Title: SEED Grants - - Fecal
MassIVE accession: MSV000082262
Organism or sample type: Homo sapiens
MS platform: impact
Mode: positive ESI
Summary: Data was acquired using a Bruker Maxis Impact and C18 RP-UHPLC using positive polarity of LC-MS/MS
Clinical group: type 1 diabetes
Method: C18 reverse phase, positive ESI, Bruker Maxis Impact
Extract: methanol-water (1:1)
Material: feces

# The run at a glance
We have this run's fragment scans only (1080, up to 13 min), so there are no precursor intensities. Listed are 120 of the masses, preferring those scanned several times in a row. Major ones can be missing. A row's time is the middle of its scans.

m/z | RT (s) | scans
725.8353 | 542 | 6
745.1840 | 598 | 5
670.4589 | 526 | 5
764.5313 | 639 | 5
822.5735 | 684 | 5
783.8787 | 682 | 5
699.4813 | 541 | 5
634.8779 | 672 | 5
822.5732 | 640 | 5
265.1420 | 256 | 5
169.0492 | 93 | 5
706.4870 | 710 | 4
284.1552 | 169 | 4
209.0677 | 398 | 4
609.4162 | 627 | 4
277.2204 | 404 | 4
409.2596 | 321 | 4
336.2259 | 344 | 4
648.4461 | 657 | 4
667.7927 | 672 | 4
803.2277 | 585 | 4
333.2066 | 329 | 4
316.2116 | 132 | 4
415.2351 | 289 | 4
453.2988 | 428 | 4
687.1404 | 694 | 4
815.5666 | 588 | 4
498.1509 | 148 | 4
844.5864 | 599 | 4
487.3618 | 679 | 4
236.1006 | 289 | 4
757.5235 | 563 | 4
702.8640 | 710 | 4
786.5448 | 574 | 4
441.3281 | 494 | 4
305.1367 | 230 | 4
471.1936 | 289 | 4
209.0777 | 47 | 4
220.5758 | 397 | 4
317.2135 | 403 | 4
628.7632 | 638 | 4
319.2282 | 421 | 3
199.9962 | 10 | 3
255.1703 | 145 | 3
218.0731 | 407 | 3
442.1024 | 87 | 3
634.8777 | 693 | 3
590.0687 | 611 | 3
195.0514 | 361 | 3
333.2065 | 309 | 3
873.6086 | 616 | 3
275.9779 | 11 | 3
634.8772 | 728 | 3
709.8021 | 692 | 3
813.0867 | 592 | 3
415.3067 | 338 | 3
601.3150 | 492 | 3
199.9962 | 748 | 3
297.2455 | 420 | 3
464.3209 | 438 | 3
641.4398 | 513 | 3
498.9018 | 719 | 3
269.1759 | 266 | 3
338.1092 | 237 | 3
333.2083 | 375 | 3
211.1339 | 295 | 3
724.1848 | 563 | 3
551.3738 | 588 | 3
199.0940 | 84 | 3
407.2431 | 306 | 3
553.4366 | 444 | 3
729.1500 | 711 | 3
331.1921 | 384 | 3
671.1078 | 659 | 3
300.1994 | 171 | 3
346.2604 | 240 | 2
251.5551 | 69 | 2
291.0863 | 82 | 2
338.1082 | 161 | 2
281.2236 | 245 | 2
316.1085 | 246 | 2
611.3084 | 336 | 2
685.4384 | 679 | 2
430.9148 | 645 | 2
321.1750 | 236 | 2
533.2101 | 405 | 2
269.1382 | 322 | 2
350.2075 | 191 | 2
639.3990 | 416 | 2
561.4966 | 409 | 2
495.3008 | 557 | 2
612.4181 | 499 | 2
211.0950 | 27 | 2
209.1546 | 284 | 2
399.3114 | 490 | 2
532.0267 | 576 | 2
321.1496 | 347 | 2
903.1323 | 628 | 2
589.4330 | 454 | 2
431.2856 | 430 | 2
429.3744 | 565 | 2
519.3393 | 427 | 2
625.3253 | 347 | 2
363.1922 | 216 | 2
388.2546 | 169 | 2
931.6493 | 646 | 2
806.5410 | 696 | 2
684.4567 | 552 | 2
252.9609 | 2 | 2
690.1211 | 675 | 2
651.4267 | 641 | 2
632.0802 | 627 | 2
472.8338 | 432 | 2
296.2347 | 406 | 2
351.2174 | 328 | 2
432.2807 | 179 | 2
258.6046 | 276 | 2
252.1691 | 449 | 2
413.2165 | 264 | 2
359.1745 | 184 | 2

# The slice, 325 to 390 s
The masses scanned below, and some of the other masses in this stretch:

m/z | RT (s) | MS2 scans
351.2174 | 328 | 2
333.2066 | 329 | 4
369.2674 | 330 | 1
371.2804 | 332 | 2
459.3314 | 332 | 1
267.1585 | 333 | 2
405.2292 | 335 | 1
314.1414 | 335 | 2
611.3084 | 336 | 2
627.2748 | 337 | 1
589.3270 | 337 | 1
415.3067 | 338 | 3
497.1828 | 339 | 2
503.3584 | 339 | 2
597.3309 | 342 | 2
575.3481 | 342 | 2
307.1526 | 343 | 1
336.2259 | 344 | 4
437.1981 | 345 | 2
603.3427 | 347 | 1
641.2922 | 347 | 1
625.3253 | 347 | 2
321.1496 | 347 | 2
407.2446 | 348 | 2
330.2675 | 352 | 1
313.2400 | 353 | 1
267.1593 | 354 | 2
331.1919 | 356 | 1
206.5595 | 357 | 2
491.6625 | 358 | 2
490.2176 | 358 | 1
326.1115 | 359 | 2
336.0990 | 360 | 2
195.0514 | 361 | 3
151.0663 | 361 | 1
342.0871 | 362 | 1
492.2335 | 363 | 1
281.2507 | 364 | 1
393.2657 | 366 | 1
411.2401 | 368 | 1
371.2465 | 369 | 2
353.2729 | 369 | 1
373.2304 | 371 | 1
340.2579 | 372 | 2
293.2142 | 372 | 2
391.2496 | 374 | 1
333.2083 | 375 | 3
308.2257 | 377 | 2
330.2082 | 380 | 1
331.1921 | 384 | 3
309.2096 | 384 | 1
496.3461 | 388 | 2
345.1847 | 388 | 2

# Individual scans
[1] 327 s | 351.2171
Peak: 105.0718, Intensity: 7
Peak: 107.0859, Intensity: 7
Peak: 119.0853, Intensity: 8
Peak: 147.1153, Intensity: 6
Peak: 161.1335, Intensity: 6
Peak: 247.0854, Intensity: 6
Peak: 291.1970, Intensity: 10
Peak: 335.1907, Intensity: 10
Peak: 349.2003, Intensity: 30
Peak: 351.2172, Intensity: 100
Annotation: Ion formula probably C20H31O5+.
Fragment ions: 351.2172: precursor | 291.1970: C18H27O3+ loss of C2H4O2 | 161.1335: C12H17+ | 147.1153: C11H15+ | 119.0853: C9H11+ | 107.0859: C8H11+ | 105.0718: C8H9+

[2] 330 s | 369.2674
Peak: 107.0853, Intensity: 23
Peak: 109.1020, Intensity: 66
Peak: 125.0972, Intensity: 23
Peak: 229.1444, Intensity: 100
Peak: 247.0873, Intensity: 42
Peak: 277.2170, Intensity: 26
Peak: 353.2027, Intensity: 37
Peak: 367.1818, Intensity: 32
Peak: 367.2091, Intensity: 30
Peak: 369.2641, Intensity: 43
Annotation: Ion formula probably C21H37O5+. A better scan would help confirm this.
Fragment ions: 369.2641: precursor | 277.2170: C18H29O2+ loss of C3H8O3 | 229.1444: C12H21O4+ | 125.0972: C8H13O+ | 109.1020: C8H13+ | 107.0853: C8H11+

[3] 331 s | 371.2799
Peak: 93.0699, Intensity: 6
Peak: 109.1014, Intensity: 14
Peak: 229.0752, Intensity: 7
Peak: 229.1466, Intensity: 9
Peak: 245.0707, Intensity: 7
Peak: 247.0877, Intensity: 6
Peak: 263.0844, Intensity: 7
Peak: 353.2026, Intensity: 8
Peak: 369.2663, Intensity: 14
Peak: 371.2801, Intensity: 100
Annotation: Tentative formulas, best first: C21H39O5+ 0.16. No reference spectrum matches.

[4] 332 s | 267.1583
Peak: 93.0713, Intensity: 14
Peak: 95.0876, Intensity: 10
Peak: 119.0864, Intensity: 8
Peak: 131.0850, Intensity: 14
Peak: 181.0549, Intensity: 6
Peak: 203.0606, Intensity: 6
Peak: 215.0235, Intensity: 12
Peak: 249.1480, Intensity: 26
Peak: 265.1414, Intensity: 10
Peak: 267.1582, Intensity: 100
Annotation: C15H23O4+; most likely C15H22O4 as [M+H]+. No structure assigned.
Possible structures for C15H22O4 [M+H]+ (probability): CC1=COC2OC3(C)CCC4C(C)CCC1C24OO3: 0.43 | Sambucinol, CC1=CC23OC4C(O)CC(C)(C4(CO)O2)C3(C)CC1: 0.05 | something else: 0.52
Fragment ions: 267.1582: precursor | 249.1480: C15H21O3+ loss of H2O | 131.0850: C10H11+ | 119.0864: C9H11+ | 95.0876: C7H11+ | 93.0713: C7H9+

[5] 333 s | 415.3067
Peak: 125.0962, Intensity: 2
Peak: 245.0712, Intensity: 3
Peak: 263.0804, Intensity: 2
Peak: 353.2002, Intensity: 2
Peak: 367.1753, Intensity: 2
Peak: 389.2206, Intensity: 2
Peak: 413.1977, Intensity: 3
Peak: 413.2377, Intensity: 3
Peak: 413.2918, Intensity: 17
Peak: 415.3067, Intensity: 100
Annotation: Tentative formulas, best first: C23H43O6+ 0.50. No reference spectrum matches.

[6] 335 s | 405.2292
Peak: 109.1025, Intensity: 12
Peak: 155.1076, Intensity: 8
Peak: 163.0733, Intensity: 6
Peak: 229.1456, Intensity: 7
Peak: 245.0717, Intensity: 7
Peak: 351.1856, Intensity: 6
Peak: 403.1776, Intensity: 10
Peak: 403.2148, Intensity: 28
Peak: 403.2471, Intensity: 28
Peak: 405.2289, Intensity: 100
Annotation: By mass alone: 109.1025 C8H13+. No confident formula. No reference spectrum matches.

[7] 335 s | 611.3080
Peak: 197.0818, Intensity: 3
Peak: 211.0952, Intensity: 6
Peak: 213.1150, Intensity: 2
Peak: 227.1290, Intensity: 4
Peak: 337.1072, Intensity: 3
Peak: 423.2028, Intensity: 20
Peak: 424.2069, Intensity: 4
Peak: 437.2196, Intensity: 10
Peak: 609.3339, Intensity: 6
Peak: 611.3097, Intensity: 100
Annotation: Ion formula probably C29H48NaO12+.
Fragment ions: 611.3097: precursor | 337.1072: C11H22NaO10+ | 227.1290: C12H19O4+ | 213.1150: C11H17O4+ | 197.0818: C10H13O4+

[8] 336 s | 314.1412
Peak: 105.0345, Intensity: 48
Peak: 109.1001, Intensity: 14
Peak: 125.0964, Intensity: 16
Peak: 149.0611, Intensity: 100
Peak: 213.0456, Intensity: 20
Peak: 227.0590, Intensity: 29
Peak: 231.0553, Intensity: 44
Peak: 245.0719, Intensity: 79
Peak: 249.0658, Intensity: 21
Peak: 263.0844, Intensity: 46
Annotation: Ion formula probably C18H20NO4+. A better scan would help confirm this.
Fragment ions: 149.0611: C9H9O2+ | 125.0964: C8H13O+ | 109.1001: C8H13+ | 105.0345: C7H5O+

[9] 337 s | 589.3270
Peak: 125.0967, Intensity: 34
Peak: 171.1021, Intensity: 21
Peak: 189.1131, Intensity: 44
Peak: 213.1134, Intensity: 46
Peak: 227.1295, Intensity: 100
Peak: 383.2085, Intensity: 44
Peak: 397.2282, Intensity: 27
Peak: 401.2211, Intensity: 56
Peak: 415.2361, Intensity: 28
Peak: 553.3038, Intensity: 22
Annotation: Ion formula probably C29H49O12+.
Fragment ions: 553.3038: C29H45O10+ loss of 2 H2O | 415.2361: C21H35O8+ | 401.2211: C20H33O8+ | 383.2085: C20H31O7+ | 227.1295: C12H19O4+ | 213.1134: C11H17O4+ | 189.1131: C9H17O4+ | 171.1021: C9H15O3+ | 125.0967: C8H13O+

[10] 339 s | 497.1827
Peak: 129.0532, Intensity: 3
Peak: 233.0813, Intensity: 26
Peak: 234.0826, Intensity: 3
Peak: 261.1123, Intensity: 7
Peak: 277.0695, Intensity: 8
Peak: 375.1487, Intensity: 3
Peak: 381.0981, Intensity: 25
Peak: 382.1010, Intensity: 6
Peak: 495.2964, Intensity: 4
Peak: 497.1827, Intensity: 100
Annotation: C25H30NaO9+; most likely C25H30O9 as [M+Na]+. No structure assigned. Class: Benzene and substituted derivatives. A better scan would help confirm this.
Fragment ions: 497.1827: precursor | 381.0981: C19H18NaO7+ | 375.1487: C20H23O7+

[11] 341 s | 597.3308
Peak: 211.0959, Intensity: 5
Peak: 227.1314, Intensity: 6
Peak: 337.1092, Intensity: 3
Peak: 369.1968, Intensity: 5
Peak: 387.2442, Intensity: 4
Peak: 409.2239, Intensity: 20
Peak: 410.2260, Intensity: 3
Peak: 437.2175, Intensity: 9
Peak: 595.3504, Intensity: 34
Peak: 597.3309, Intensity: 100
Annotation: Composition C29H50NaO11+; not identified further.

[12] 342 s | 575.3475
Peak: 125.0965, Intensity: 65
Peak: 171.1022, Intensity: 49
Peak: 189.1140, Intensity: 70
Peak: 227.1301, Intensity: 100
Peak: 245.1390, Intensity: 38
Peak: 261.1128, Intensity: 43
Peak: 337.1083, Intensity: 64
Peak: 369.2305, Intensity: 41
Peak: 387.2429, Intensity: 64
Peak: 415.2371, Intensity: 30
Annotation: Ion formula probably C29H51O11+.
Fragment ions: 415.2371: C21H35O8+ | 387.2429: C20H35O7+ | 369.2305: C20H33O6+ | 261.1128: C15H17O4+ | 245.1390: C12H21O5+ | 227.1301: C12H19O4+ | 189.1140: C9H17O4+ | 171.1022: C9H15O3+ | 125.0965: C8H13O+

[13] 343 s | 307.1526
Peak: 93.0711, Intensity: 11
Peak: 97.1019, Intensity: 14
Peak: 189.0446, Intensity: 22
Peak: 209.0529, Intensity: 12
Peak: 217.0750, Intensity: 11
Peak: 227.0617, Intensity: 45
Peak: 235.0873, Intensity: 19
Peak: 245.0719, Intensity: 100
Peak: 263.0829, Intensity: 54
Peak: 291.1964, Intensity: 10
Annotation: Ion formula probably C15H24NaO5+. This spectrum alone may not be enough to confirm it. Some main peaks are unassigned, so the spectrum may be mixed.

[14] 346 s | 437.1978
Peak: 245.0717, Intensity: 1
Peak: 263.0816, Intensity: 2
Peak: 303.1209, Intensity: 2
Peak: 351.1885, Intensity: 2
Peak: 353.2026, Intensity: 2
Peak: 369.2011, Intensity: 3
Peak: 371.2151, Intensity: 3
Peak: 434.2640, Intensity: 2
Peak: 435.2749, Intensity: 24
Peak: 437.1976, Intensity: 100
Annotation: Ion formula probably C24H30NaO6+. A better scan would help confirm this.

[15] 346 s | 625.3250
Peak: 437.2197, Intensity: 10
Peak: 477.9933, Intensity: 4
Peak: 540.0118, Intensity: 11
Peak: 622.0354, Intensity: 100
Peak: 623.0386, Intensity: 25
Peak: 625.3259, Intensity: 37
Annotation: Ion formula probably C30H50NaO12+. Another ion of the same compound would help confirm this. Some main peaks are unassigned, so the spectrum may be mixed.

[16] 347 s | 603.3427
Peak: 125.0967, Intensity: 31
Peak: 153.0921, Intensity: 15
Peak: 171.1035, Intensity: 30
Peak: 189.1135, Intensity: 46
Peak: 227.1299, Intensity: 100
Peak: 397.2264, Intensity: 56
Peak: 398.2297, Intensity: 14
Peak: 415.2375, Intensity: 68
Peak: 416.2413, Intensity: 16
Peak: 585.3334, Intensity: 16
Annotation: Ion formula probably C30H51O12+.
Fragment ions: 585.3334: C30H49O11+ loss of H2O | 415.2375: C21H35O8+ | 397.2264: C21H33O7+ | 227.1299: C12H19O4+ | 189.1135: C9H17O4+ | 171.1035: C9H15O3+ | 153.0921: C9H13O2+ | 125.0967: C8H13O+

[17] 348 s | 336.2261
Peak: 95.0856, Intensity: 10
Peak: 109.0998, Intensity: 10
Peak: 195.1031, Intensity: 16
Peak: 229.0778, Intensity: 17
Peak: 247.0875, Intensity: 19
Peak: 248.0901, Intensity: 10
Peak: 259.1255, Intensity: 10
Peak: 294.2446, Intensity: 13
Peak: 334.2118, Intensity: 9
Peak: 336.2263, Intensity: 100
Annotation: No confident formula. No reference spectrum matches.

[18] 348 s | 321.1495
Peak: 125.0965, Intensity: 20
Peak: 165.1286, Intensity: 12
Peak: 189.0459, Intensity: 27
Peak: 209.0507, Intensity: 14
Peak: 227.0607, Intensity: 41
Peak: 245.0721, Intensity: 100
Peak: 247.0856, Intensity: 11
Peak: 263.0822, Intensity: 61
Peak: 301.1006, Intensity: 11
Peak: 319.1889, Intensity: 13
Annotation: No confident formula. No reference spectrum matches.

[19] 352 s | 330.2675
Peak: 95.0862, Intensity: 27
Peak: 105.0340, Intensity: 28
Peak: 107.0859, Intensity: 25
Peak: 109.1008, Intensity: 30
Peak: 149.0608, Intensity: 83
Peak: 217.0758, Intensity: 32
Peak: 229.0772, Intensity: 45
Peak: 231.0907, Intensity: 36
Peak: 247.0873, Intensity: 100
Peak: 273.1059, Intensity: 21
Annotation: Composition C18H36NO4+; not identified further.
Fragment ions: 149.0608: C9H9O2+ | 109.1008: C8H13+ | 107.0859: C8H11+ | 105.0340: C7H5O+ | 95.0862: C7H11+

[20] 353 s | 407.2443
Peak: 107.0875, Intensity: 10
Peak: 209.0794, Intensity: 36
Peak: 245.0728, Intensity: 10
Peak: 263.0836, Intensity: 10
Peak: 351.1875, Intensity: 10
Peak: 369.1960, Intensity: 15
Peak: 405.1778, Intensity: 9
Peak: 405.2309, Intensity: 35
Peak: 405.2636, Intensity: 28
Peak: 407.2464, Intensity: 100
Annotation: By mass alone: 107.0875 C8H11+. No confident formula. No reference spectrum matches.

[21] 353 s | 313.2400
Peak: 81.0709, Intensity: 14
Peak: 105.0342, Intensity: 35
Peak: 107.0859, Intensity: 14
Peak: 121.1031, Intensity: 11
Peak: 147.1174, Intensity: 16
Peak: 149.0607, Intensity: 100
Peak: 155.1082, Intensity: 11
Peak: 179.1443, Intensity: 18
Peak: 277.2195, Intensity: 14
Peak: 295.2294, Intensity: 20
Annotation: C18H33O4+; most likely C18H32O4 as [M+H]+. No structure assigned.
Fragment ions: 295.2294: C18H31O3+ loss of H2O | 277.2195: C18H29O2+ loss of 2 H2O | 179.1443: C12H19O+ | 155.1082: C9H15O2+ | 149.0607: C9H9O2+ | 147.1174: C11H15+ | 121.1031: C9H13+ | 107.0859: C8H11+ | 105.0342: C7H5O+ | 81.0709: C6H9+

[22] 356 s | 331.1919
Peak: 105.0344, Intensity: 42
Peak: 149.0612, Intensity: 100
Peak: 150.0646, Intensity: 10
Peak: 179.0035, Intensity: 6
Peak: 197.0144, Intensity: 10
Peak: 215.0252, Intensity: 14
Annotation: Tentatively 2-(2-heptoxyethoxy)ethyl benzoate, CCCCCCCOCCOCCOC(=O)c1ccccc1 (C18H28O4, [M+Na]+).
Possible structures for C18H28O4 [M+Na]+ (probability): 2-(2-heptoxyethoxy)ethyl benzoate, CCCCCCCOCCOCCOC(=O)c1ccccc1: 0.56 | something else: 0.44
Fragment ions: 149.0612: C9H9O2+ | 105.0344: C7H5O+

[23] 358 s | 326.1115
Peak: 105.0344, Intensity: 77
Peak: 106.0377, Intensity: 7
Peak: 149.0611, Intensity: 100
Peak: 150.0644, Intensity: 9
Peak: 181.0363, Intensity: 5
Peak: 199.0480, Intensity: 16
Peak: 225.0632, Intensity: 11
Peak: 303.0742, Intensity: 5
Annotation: Tentative formulas, best first: C15H15F3N3O2+ 0.08. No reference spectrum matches.

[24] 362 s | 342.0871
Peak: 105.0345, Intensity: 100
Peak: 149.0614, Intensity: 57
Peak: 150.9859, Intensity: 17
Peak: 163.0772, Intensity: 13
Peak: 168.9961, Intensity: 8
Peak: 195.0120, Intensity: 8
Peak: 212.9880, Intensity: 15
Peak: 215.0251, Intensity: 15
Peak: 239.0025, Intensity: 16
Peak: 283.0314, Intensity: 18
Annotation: No confident formula. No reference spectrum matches.

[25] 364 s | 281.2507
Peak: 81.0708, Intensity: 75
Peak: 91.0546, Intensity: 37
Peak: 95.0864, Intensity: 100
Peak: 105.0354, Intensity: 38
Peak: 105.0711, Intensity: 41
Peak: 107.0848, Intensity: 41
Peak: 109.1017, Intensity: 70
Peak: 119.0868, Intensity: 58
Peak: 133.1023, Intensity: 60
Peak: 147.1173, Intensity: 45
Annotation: Ion formula probably C18H33O2+.
Fragment ions: 147.1173: C11H15+ | 133.1023: C10H13+ | 119.0868: C9H11+ | 109.1017: C8H13+ | 107.0848: C8H11+ | 105.0711: C8H9+ | 95.0864: C7H11+ | 91.0546: C7H7+ | 81.0708: C6H9+

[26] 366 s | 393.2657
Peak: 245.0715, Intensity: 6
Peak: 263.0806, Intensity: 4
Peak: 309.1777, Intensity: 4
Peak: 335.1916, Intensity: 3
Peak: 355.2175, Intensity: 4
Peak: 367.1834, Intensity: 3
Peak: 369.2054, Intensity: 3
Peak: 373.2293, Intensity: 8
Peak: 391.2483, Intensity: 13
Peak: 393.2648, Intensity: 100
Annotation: No confident formula. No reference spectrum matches.

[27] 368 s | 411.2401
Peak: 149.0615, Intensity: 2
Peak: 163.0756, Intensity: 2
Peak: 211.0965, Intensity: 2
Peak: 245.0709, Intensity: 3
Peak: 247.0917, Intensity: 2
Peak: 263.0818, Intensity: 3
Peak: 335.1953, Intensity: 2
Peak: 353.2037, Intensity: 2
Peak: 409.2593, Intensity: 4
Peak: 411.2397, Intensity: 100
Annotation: Ion formula probably C20H36NaO7+. Another ion of the same compound would help confirm this.

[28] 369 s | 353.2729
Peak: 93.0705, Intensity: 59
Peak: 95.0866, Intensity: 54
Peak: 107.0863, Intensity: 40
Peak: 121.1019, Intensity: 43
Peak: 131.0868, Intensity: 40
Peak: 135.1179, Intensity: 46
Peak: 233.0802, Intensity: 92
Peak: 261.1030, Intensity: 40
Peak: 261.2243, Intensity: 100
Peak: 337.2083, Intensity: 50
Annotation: C21H37O4+; most likely C21H36O4 as [M+H]+. No structure assigned.
Fragment ions: 261.2243: C18H29O+ loss of C3H8O3 | 135.1179: C10H15+ | 131.0868: C10H11+ | 121.1019: C9H13+ | 107.0863: C8H11+ | 95.0866: C7H11+ | 93.0705: C7H9+

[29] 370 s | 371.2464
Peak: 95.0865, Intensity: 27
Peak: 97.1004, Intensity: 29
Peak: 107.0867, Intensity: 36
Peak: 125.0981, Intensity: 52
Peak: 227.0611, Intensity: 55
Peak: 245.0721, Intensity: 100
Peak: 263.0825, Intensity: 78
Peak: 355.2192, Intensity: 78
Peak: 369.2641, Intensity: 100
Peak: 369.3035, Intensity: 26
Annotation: Ion formula probably C20H35O6+. A better scan would help confirm this. Some main peaks are unassigned, so the spectrum may be mixed.

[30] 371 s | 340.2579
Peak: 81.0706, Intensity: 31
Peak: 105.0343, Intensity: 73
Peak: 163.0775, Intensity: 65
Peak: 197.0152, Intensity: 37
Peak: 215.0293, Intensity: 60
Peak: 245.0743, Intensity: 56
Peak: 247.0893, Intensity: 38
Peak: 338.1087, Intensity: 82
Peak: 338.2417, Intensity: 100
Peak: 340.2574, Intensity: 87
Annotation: By mass alone: 81.0706 C6H9+. No confident formula. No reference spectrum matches.

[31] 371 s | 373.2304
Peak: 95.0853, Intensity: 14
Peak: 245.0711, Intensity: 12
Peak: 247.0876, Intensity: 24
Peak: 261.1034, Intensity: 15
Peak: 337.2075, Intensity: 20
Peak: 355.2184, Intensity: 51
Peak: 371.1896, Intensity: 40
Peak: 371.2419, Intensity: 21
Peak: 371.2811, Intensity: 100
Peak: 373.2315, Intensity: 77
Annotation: Losses from the precursor: H2O to 355.2184, 2 H2O to 337.2075. No confident formula. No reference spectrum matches.

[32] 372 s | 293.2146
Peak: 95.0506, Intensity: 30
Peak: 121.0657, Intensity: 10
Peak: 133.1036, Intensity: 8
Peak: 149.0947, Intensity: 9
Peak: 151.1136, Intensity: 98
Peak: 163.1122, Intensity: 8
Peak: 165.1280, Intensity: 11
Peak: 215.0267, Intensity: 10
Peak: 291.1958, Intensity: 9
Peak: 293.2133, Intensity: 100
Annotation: Composition C18H29O3+; not identified further.
Fragment ions: 293.2133: precursor | 165.1280: C11H17O+ | 163.1122: C11H15O+ | 151.1136: C10H15O+ | 149.0947: C10H13O+ | 121.0657: C8H9O+ | 95.0506: C6H7O+

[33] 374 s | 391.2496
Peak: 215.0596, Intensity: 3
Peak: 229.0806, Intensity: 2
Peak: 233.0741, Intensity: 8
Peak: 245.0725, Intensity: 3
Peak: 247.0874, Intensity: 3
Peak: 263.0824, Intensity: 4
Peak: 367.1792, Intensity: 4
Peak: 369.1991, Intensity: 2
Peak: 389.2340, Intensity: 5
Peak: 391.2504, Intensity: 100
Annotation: Ion formula probably C21H36NaO5+. Another ion of the same compound would help confirm this.

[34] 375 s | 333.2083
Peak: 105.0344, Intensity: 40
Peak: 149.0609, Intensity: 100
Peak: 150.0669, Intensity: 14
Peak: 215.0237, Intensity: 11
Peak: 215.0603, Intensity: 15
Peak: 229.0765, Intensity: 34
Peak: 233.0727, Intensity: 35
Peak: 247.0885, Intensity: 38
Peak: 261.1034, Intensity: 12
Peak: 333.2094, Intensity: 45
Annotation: Ion formula probably C20H29O4+. A better scan would help confirm this.

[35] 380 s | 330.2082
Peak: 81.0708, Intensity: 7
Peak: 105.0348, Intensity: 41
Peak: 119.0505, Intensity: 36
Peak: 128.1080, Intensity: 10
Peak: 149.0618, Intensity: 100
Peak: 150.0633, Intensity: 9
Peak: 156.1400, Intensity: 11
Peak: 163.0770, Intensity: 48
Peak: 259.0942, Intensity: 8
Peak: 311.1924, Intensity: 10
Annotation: C18H29NNaO3+; most likely C18H29NO3 as [M+Na]+. No structure assigned. Another ion of the same compound would help confirm this.
Fragment ions: 163.0770: C10H11O2+ | 156.1400: C9H18NO+ | 149.0618: C9H9O2+ | 128.1080: C7H14NO+ | 119.0505: C8H7O+ | 105.0348: C7H5O+ | 81.0708: C6H9+

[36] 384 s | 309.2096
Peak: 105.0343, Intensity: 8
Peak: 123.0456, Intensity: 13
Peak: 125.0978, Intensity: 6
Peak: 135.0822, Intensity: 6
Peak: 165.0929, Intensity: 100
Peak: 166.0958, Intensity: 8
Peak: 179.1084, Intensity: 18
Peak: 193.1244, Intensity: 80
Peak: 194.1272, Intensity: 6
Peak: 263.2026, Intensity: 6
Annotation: C18H29O4+; most likely C18H28O4 as [M+H]+. No structure assigned.
Fragment ions: 263.2026: C17H27O2+ loss of CH2O2 | 193.1244: C12H17O2+ | 179.1084: C11H15O2+ | 165.0929: C10H13O2+ | 135.0822: C9H11O+ | 125.0978: C8H13O+ | 123.0456: C7H7O2+ | 105.0343: C7H5O+

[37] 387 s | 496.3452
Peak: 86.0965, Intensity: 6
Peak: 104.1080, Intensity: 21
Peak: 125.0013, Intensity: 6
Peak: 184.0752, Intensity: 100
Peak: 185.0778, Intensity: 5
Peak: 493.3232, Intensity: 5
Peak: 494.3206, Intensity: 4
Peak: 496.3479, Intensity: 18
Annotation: Composition C24H51NO7P+; not identified further.
Fragment ions: 125.0013: C2H6O4P+ | 104.1080: C5H14NO+ | 86.0965: C5H12N+

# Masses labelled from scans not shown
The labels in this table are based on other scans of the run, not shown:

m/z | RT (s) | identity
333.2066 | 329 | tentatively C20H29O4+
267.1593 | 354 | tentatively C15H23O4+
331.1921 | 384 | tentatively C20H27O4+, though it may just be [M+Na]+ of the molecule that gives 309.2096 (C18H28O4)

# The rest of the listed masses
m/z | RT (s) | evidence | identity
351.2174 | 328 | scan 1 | tentatively C20H31O5+
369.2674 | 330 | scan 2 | tentatively C21H37O5+
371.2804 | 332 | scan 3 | unlabelled
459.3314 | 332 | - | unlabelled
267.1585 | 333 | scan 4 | probably C15H22O4 [M+H]+
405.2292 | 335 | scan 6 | unlabelled
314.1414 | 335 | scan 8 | tentatively C18H20NO4+
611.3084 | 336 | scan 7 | tentatively C29H48NaO12+
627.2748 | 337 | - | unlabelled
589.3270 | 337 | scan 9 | tentatively C29H49O12+
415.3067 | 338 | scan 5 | unlabelled
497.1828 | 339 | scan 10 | probably C25H30O9 [M+Na]+
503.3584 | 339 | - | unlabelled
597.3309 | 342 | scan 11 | probably C29H50NaO11+
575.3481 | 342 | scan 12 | tentatively C29H51O11+
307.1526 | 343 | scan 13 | tentatively C15H24NaO5+ (the spectrum may be mixed)
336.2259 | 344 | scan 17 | unlabelled
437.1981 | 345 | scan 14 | tentatively C24H30NaO6+
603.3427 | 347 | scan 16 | tentatively C30H51O12+
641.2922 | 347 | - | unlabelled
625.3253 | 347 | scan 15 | tentatively C30H50NaO12+ (the spectrum may be mixed)
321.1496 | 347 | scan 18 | unlabelled
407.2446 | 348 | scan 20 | unlabelled
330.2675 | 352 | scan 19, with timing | probably [M+NH4]+ of the molecule that gives 313.2400 (C18H32O4)
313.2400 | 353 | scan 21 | probably C18H32O4 [M+H]+
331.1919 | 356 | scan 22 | tentatively 2-(2-heptoxyethoxy)ethyl benzoate, C18H28O4 [M+Na]+, usually a lab contaminant
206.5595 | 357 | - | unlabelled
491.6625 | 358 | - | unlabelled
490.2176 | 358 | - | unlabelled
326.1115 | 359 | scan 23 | unlabelled
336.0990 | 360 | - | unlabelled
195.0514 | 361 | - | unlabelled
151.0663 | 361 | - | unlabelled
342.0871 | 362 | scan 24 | unlabelled
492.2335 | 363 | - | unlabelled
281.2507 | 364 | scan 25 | tentatively C18H33O2+
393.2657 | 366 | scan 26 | unlabelled
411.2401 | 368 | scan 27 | tentatively C20H36NaO7+
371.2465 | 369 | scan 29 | tentatively C20H35O6+ (the spectrum may be mixed)
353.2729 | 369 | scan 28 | probably C21H36O4 [M+H]+
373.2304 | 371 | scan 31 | unlabelled
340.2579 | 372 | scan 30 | unlabelled
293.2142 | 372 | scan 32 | C18H29O3+
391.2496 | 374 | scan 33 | tentatively C21H36NaO5+
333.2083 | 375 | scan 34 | tentatively C20H29O4+
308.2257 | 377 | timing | probably [M+H]+ of the molecule that gives 330.2082 (C18H29NO3)
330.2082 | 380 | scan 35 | probably C18H29NO3 [M+Na]+
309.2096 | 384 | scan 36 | probably C18H28O4 [M+H]+
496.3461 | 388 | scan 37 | C24H51NO7P+
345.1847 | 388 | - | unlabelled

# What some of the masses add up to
- At 353 s, 2 masses probably come from one molecule, C18H32O4: 313.2400 [M+H]+ and 330.2675 [M+NH4]+.
- At 380 s, 2 masses probably come from one molecule, C18H29NO3: 330.2082 [M+Na]+ and 308.2257 [M+H]+.